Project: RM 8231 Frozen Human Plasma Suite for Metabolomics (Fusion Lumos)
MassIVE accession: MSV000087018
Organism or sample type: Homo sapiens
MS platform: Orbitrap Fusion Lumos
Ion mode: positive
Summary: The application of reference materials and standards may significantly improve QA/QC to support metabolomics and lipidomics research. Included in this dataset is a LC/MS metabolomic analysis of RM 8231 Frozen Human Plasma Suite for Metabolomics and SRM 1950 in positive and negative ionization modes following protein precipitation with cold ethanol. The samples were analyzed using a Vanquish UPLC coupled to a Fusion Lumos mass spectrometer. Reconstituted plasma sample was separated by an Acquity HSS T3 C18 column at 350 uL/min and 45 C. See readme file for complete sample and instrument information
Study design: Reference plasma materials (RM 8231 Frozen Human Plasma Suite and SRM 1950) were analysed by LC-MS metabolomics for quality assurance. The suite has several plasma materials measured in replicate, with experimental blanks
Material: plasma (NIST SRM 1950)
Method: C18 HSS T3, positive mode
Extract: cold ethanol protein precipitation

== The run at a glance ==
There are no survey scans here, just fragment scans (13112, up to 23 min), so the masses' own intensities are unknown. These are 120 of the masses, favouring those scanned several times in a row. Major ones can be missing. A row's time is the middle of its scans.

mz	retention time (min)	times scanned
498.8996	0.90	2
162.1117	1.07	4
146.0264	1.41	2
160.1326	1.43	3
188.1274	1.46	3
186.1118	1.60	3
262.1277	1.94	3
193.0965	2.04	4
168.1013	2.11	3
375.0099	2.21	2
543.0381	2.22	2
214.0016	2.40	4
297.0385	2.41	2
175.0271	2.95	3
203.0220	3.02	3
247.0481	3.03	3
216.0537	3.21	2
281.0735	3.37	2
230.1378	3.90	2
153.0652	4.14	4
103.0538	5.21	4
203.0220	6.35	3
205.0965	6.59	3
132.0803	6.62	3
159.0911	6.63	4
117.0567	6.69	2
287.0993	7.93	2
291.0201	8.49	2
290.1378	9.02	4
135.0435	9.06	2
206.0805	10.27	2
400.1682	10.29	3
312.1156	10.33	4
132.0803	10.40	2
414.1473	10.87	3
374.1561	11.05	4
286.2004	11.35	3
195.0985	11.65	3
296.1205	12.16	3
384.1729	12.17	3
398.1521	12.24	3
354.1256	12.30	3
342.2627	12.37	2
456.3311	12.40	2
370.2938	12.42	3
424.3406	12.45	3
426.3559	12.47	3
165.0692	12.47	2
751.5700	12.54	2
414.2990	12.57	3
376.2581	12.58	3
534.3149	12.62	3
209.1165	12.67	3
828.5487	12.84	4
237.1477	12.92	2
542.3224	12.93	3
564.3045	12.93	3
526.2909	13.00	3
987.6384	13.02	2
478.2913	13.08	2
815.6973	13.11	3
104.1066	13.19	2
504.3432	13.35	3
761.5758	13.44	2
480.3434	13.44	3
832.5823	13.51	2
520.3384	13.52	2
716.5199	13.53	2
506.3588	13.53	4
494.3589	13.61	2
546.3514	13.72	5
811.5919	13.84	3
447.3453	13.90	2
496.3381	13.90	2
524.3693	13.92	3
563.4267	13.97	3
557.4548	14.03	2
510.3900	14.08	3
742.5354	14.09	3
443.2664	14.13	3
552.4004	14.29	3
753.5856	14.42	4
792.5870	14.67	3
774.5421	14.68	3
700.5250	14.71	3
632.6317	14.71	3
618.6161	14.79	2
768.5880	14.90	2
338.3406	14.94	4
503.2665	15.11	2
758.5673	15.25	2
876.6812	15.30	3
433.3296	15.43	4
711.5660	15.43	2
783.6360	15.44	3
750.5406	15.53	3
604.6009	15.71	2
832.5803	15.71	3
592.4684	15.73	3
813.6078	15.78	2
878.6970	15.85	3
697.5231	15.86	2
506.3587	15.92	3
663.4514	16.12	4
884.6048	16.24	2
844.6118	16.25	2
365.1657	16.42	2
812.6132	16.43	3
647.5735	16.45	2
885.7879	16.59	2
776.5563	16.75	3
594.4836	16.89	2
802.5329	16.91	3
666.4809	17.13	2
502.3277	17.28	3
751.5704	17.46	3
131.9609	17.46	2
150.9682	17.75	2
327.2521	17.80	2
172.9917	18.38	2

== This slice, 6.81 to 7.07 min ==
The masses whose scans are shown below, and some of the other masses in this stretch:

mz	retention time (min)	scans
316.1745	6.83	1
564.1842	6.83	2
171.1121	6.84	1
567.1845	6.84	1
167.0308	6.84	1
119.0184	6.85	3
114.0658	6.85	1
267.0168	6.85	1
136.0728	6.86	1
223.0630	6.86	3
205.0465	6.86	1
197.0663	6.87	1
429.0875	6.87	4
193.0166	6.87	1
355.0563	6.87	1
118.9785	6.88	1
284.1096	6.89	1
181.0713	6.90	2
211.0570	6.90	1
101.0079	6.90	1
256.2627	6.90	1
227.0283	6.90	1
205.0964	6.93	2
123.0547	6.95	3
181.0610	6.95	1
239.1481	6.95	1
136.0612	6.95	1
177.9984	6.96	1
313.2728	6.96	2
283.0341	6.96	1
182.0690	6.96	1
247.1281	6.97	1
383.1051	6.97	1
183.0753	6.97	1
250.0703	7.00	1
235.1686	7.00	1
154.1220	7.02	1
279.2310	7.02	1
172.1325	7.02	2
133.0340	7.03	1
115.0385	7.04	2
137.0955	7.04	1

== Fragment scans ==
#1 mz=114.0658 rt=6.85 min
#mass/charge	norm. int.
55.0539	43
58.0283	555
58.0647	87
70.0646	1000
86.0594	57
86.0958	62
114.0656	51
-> Likely formula C4H7N3O ([M+H]+, ion C4H8N3O+).

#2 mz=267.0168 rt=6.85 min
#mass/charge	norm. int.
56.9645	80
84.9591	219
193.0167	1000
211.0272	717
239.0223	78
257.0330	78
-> Reads as metal adduct ion.

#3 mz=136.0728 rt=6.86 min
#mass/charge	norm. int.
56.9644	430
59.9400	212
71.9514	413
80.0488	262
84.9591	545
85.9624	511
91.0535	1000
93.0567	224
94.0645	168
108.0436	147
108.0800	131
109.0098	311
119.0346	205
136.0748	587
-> Ion formula C6H11NNaO+; adduct and structure open. This ion alone may not settle the call.

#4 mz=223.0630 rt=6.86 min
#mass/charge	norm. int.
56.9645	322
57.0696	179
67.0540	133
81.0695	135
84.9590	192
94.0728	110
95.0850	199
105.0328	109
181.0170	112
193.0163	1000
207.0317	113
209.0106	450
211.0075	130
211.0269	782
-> Small ions: 95.0850 C7H11+, 81.0695 C6H9+, 67.0540 C5H7+, 57.0696 C4H9+. No confident formula. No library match.

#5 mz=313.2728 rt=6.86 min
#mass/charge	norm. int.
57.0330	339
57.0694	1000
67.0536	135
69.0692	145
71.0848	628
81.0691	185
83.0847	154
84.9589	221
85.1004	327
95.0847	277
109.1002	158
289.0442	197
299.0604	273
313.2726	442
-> Probably MG 16:0, C19H38O4, as [M+H-H2O]+.
Peak assignments:
  57.0330 C3H5O+
  57.0694 C4H9+
  67.0536 C5H7+
  69.0692 C5H9+
  71.0848 C5H11+
  81.0691 C6H9+
  83.0847 C6H11+
  85.1004 C6H13+
  95.0847 C7H11+
  109.1002 C8H13+
  313.2726 precursor

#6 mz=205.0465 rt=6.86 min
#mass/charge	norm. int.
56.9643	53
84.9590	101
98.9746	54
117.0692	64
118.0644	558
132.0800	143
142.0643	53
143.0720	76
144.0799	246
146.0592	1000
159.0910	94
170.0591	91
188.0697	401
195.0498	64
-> No confident formula. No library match.

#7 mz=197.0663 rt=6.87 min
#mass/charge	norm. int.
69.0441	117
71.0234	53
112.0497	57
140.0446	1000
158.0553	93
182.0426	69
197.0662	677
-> Likely formula C7H8N4O3 ([M+H]+, ion C7H9N4O3+). Likely class: Imidazopyrimidines.
Peak assignments:
  69.0441 C3H5N2+
  71.0234 C2H3N2O+
  112.0497 C4H6N3O+ loss of C3H3NO2
  140.0446 C5H6N3O2+ loss of C2H3NO
  158.0553 C5H8N3O3+ loss of C2HN
  197.0662 precursor
Candidates for C7H8N4O3 [M+H]+, with the chance of each:
  1,7-dimethyluric acid, Cn1c(=O)[nH]c2[nH]c(=O)n(C)c2c1=O (19%)
  none of these (81%)

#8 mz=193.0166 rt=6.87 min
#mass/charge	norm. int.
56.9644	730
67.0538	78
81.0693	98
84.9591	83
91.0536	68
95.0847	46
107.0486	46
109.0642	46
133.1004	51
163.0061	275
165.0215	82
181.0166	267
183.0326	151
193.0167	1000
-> Likely calcium adduct ion: CaC8H9O3+.

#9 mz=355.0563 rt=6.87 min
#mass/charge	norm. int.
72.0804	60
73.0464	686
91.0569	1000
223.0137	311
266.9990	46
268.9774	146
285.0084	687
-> Reads as siloxane background ion.

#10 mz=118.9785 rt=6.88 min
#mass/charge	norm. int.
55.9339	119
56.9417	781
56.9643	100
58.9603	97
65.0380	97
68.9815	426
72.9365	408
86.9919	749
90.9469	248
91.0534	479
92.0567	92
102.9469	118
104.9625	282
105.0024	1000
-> Likely iron adduct ion: FeC2H7O2+.

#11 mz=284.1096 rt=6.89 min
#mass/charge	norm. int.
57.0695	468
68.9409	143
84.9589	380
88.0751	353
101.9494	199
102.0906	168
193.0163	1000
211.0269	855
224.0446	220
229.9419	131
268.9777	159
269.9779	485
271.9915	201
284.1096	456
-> Ion formula probably C11H19NNaO6+. This ion alone may not settle the call.

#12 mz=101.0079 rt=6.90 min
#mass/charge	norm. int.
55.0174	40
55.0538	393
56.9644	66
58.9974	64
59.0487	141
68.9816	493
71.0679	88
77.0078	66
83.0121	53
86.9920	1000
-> Likely magnesium adduct ion: MgC2H5O3+.

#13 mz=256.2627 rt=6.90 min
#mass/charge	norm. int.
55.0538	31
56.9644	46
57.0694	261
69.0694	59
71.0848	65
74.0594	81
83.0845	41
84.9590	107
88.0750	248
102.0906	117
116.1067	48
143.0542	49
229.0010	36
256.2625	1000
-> Likely Palmitamide, CCCCCCCCCCCCCCCC(N)=O or a close isomer (C16H33NO, [M+H]+).
Peak assignments:
  55.0538 C4H7+
  57.0694 C4H9+
  69.0694 C5H9+
  71.0848 C5H11+
  74.0594 C3H8NO+
  83.0845 C6H11+
  88.0750 C4H10NO+
  102.0906 C5H12NO+
  116.1067 C6H14NO+
  256.2625 precursor
Candidates for C16H33NO [M+H]+, with the chance of each:
  Palmitamide, CCCCCCCCCCCCCCCC(N)=O (44%)
  none of these (56%)

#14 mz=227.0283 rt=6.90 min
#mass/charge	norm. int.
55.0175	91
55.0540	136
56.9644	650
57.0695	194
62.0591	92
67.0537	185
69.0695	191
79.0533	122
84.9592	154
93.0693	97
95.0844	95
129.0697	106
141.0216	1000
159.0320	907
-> Small ions: 55.0175 C3H3O+. No confident formula. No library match.

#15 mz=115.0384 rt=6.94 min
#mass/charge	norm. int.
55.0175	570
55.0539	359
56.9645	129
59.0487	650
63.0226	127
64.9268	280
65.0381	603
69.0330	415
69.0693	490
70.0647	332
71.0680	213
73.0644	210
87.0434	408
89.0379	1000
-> Precursor loses CO to 87.0434, CH2O2 to 69.0330, C2H4O2 to 55.0175. Small ions: 87.0434 C4H7O2+, 69.0330 C4H5O+, 65.0381 C5H5+, 63.0226 C5H3+, 59.0487 C3H7O+, 55.0539 C4H7+, 55.0175 C3H3O+. No confident formula. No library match.

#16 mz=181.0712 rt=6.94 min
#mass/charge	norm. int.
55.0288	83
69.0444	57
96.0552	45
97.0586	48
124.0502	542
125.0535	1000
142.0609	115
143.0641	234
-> Likely formula C7H8N4O2 ([M+H]+, ion C7H9N4O2+). Some main peaks are unassigned, so the spectrum may be mixed.

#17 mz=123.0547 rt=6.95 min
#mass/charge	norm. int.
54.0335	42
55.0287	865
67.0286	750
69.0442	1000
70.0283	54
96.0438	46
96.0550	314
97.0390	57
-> Ion formula C6H7N2O+; adduct and structure open.
Peak assignments:
  54.0335 C3H4N+ loss of C3H3NO
  55.0287 C2H3N2+ loss of C4H4O
  67.0286 C3H3N2+ loss of C3H4O
  69.0442 C3H5N2+ loss of C3H2O
  70.0283 C3H4NO+ loss of C3H3N
  96.0438 C5H6NO+ loss of HCN
  97.0390 C4H5N2O+ loss of C2H2

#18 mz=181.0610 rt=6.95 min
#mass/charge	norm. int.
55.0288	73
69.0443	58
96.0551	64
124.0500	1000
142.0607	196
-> Small ions: 69.0443 C3H5N2+, 55.0288 C2H3N2+. No confident formula. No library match.

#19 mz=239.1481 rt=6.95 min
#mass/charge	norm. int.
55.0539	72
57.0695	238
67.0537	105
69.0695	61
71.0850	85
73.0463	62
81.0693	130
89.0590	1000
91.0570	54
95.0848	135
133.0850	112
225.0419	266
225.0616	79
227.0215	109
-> Tentatively pentaethylene glycol, OCCOCCOCCOCCOCCO (C10H22O6, [M+H]+). Likely class: Organooxygen compounds.
Peak assignments:
  55.0539 C4H7+
  57.0695 C4H9+
  67.0537 C5H7+
  69.0695 C5H9+
  71.0850 C5H11+
  81.0693 C6H9+
  89.0590 C4H9O2+
  95.0848 C7H11+
  133.0850 C6H13O3+
Candidates for C10H22O6 [M+H]+, with the chance of each:
  pentaethylene glycol, OCCOCCOCCOCCOCCO (54%)
  none of these (46%)

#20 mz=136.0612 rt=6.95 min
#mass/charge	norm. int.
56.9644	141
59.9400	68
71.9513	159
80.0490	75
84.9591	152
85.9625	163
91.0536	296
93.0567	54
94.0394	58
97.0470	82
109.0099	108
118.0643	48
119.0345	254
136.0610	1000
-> Ion formula C5H6N5+; adduct and structure open.

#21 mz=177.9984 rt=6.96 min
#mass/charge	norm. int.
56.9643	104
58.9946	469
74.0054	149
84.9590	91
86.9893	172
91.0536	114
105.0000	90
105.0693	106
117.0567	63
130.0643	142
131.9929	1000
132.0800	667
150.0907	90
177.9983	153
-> Likely formula C5H7NO2S2 ([M+H]+, ion C5H8NO2S2+).
Peak assignments:
  58.9946 C2H3S+
  74.0054 C2H4NS+
  86.9893 C3H3OS+ loss of C2H5NOS
  105.0000 C3H5O2S+ loss of C2H3NS
  131.9929 C4H6NS2+ loss of CH2O2
  177.9983 precursor
Candidates for C5H7NO2S2 [M+H]+, with the chance of each:
  CSC1=NC(C(=O)O)CS1 (in silico) (15%)
  none of these (85%)

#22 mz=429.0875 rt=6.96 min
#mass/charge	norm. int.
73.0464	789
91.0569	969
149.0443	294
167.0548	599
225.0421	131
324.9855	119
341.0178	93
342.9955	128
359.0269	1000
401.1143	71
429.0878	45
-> Reads as siloxane background ion.

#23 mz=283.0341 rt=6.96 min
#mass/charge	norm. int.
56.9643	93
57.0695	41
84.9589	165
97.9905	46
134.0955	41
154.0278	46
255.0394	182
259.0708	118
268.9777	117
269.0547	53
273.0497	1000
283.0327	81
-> Likely calcium adduct ion: CaC8H11N4O5+.

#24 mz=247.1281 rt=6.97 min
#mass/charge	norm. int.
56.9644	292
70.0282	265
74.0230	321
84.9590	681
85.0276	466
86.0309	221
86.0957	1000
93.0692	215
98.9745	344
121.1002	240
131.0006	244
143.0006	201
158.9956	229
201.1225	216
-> Likely formula C10H18N2O5 ([M+H]+, ion C10H19N2O5+). Some main peaks are unassigned, so the spectrum may be mixed.

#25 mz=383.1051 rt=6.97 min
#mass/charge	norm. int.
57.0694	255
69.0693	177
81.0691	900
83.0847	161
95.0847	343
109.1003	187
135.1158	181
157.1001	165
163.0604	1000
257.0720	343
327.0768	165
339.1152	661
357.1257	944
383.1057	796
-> Precursor loses CO2 to 339.1152. Small ions: 157.1001 C12H13+, 135.1158 C10H15+, 109.1003 C8H13+, 95.0847 C7H11+, 83.0847 C6H11+, 81.0691 C6H9+, 69.0693 C5H9+, 57.0694 C4H9+. No confident formula. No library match.

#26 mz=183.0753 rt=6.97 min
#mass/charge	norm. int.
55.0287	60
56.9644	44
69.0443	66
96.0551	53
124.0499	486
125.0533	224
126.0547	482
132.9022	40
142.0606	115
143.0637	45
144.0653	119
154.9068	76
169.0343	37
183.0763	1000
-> Small ions: 142.0606 C5H8N3O2+, 124.0499 C5H6N3O+, 69.0443 C3H5N2+, 55.0287 C2H3N2+. No confident formula. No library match.

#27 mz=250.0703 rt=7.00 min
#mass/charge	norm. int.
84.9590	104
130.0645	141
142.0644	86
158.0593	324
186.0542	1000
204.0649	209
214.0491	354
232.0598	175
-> Likely formula C12H11NO5 ([M+H]+, ion C12H12NO5+).
Peak assignments:
  130.0645 C9H8N+
  142.0644 C10H8N+
  158.0593 C10H8NO+ loss of C2H4O4
  186.0542 C11H8NO2+ loss of CH2O2 + H2O
  204.0649 C11H10NO3+ loss of CH2O2
  214.0491 C12H8NO3+ loss of 2 H2O
  232.0598 C12H10NO4+ loss of H2O

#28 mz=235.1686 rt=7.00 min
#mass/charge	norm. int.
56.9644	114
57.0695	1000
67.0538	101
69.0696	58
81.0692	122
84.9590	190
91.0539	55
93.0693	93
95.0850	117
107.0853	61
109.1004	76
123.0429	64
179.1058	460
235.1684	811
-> Tentatively 3,5-Ditert-butyl-4-hydroxybenzaldehyde, CC(C)(C)c1cc(C=O)cc(C(C)(C)C)c1O or a related isomer (C15H22O2, [M+H]+).
Peak assignments:
  57.0695 C4H9+
  67.0538 C5H7+
  69.0696 C5H9+
  81.0692 C6H9+
  91.0539 C7H7+
  93.0693 C7H9+
  95.0850 C7H11+
  107.0853 C8H11+
  109.1004 C8H13+
  123.0429 C7H7O2+
  179.1058 C11H15O2+ loss of C4H8
  235.1684 precursor
Candidates for C15H22O2 [M+H]+, with the chance of each:
  3,5-Ditert-butyl-4-hydroxybenzaldehyde, CC(C)(C)c1cc(C=O)cc(C(C)(C)C)c1O (18%)
  3,5-Di-tert-butylsalicylaldehyde, CC(C)(C)c1cc(C=O)c(O)c(C(C)(C)C)c1 (12%)
  none of these (70%)

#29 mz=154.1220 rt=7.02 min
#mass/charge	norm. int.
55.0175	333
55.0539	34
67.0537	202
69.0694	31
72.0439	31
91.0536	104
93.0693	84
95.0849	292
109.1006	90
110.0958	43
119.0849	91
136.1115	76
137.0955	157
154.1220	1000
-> Ion formula C9H16NO+; adduct and structure open. Likely class: Carboxylic acids and derivatives.
Peak assignments:
  55.0175 C3H3O+ loss of C6H13N
  55.0539 C4H7+ loss of C5H9NO
  67.0537 C5H7+ loss of C4H9NO
  69.0694 C5H9+ loss of C4H7NO
  72.0439 C3H6NO+ loss of C6H10
  91.0536 C7H7+
  93.0693 C7H9+ loss of C2H7NO
  95.0849 C7H11+ loss of C2H5NO
  109.1006 C8H13+ loss of CH3NO
  110.0958 C7H12N+ loss of C2H4O
  119.0849 C9H11+ loss of H2O + NH3
  136.1115 C9H14N+ loss of H2O
  137.0955 C9H13O+ loss of NH3
  154.1220 precursor

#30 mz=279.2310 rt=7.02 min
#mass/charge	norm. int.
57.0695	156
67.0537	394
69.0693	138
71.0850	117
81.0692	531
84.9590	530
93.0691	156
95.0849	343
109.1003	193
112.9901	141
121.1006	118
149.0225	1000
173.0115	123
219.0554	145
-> Ion formula probably C18H31O2+.
Peak assignments:
  57.0695 C4H9+
  67.0537 C5H7+
  69.0693 C5H9+
  71.0850 C5H11+
  81.0692 C6H9+
  93.0691 C7H9+
  95.0849 C7H11+
  109.1003 C8H13+
  121.1006 C9H13+

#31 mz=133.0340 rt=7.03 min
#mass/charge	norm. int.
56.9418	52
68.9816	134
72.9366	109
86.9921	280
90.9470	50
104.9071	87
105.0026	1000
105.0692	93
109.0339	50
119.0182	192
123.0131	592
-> Likely magnesium adduct ion: MgC3H9O4+.

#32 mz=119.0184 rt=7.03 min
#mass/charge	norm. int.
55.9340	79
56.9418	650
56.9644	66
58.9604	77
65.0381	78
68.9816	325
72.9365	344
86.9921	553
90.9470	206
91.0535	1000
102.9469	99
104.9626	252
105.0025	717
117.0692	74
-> Reads as inorganic or metal-containing ion.

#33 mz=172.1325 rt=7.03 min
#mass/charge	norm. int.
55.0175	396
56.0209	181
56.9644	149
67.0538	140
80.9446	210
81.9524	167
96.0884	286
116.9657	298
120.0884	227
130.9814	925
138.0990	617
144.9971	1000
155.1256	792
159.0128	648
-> Ion formula probably C9H18NO2+. Some main peaks are unassigned, so the spectrum may be mixed.

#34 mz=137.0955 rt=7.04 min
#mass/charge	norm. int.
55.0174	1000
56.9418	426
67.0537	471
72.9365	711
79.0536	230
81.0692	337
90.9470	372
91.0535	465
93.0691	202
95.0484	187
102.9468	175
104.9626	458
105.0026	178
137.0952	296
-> Ion formula C9H13O+; adduct and structure open. This ion alone may not settle the call.
Peak assignments:
  55.0174 C3H3O+ loss of C6H10
  67.0537 C5H7+ loss of C4H6O
  79.0536 C6H7+ loss of C3H6O
  81.0692 C6H9+ loss of C3H4O
  91.0535 C7H7+ loss of C2H6O
  93.0691 C7H9+ loss of C2H4O
  95.0484 C6H7O+ loss of C3H6
  137.0952 precursor

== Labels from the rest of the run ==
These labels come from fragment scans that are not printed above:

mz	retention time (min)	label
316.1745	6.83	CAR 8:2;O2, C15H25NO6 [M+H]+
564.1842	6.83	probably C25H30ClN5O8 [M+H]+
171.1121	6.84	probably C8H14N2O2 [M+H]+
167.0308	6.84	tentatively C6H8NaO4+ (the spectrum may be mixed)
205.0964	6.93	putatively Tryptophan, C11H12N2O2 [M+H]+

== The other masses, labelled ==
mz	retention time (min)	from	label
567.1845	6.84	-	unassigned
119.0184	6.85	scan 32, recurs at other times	probably an inorganic or metal-containing ion (perhaps background, or a peak's tail)
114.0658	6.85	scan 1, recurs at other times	probably C4H7N3O [M+H]+ (perhaps background, or a peak's tail)
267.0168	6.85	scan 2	probably a metal adduct ion
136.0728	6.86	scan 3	probably C6H11NNaO+
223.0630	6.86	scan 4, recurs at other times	unassigned (perhaps background, or a peak's tail)
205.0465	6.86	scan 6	unassigned
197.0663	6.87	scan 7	probably C7H8N4O3 [M+H]+
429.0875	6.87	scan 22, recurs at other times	probably a siloxane background ion (perhaps background, or a peak's tail)
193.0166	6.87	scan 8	probably a calcium adduct ion
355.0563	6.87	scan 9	probably a siloxane background ion
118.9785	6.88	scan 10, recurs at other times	probably an iron adduct ion (perhaps background, or a peak's tail)
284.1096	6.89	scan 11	tentatively C11H19NNaO6+
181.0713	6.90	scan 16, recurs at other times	probably C7H8N4O2 [M+H]+ (the spectrum may be mixed) (perhaps background, or a peak's tail)
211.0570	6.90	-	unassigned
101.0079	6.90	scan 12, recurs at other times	probably a magnesium adduct ion (perhaps background, or a peak's tail)
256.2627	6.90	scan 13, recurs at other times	likely Palmitamide or an isomer, C16H33NO [M+H]+, usually a lab contaminant (perhaps background, or a peak's tail)
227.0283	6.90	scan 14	unassigned
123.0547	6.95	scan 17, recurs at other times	C6H7N2O+ (perhaps background, or a peak's tail)
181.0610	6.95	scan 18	unassigned
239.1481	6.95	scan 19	tentatively pentaethylene glycol, C10H22O6 [M+H]+, usually a lab contaminant
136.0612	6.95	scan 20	probably C5H6N5+
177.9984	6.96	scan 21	probably C5H7NO2S2 [M+H]+
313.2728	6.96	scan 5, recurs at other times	likely MG 16:0, C19H38O4 [M+H-H2O]+ (perhaps background, or a peak's tail)
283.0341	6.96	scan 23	probably a calcium adduct ion
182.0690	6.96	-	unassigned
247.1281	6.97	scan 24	probably C10H18N2O5 [M+H]+ (the spectrum may be mixed)
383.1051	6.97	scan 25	unassigned
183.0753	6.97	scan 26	unassigned
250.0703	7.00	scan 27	probably C12H11NO5 [M+H]+
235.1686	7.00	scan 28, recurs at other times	tentatively 3,5-Ditert-butyl-4-hydroxybenzaldehyde or an isomer, C15H22O2 [M+H]+, usually a lab contaminant (perhaps background, or a peak's tail)
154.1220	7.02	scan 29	C9H16NO+
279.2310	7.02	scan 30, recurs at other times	tentatively C18H31O2+ (perhaps background, or a peak's tail)
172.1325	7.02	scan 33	tentatively C9H18NO2+ (the spectrum may be mixed)
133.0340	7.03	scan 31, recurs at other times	probably a magnesium adduct ion (perhaps background, or a peak's tail)
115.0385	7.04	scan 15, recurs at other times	unassigned (perhaps background, or a peak's tail)
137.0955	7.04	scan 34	probably C9H13O+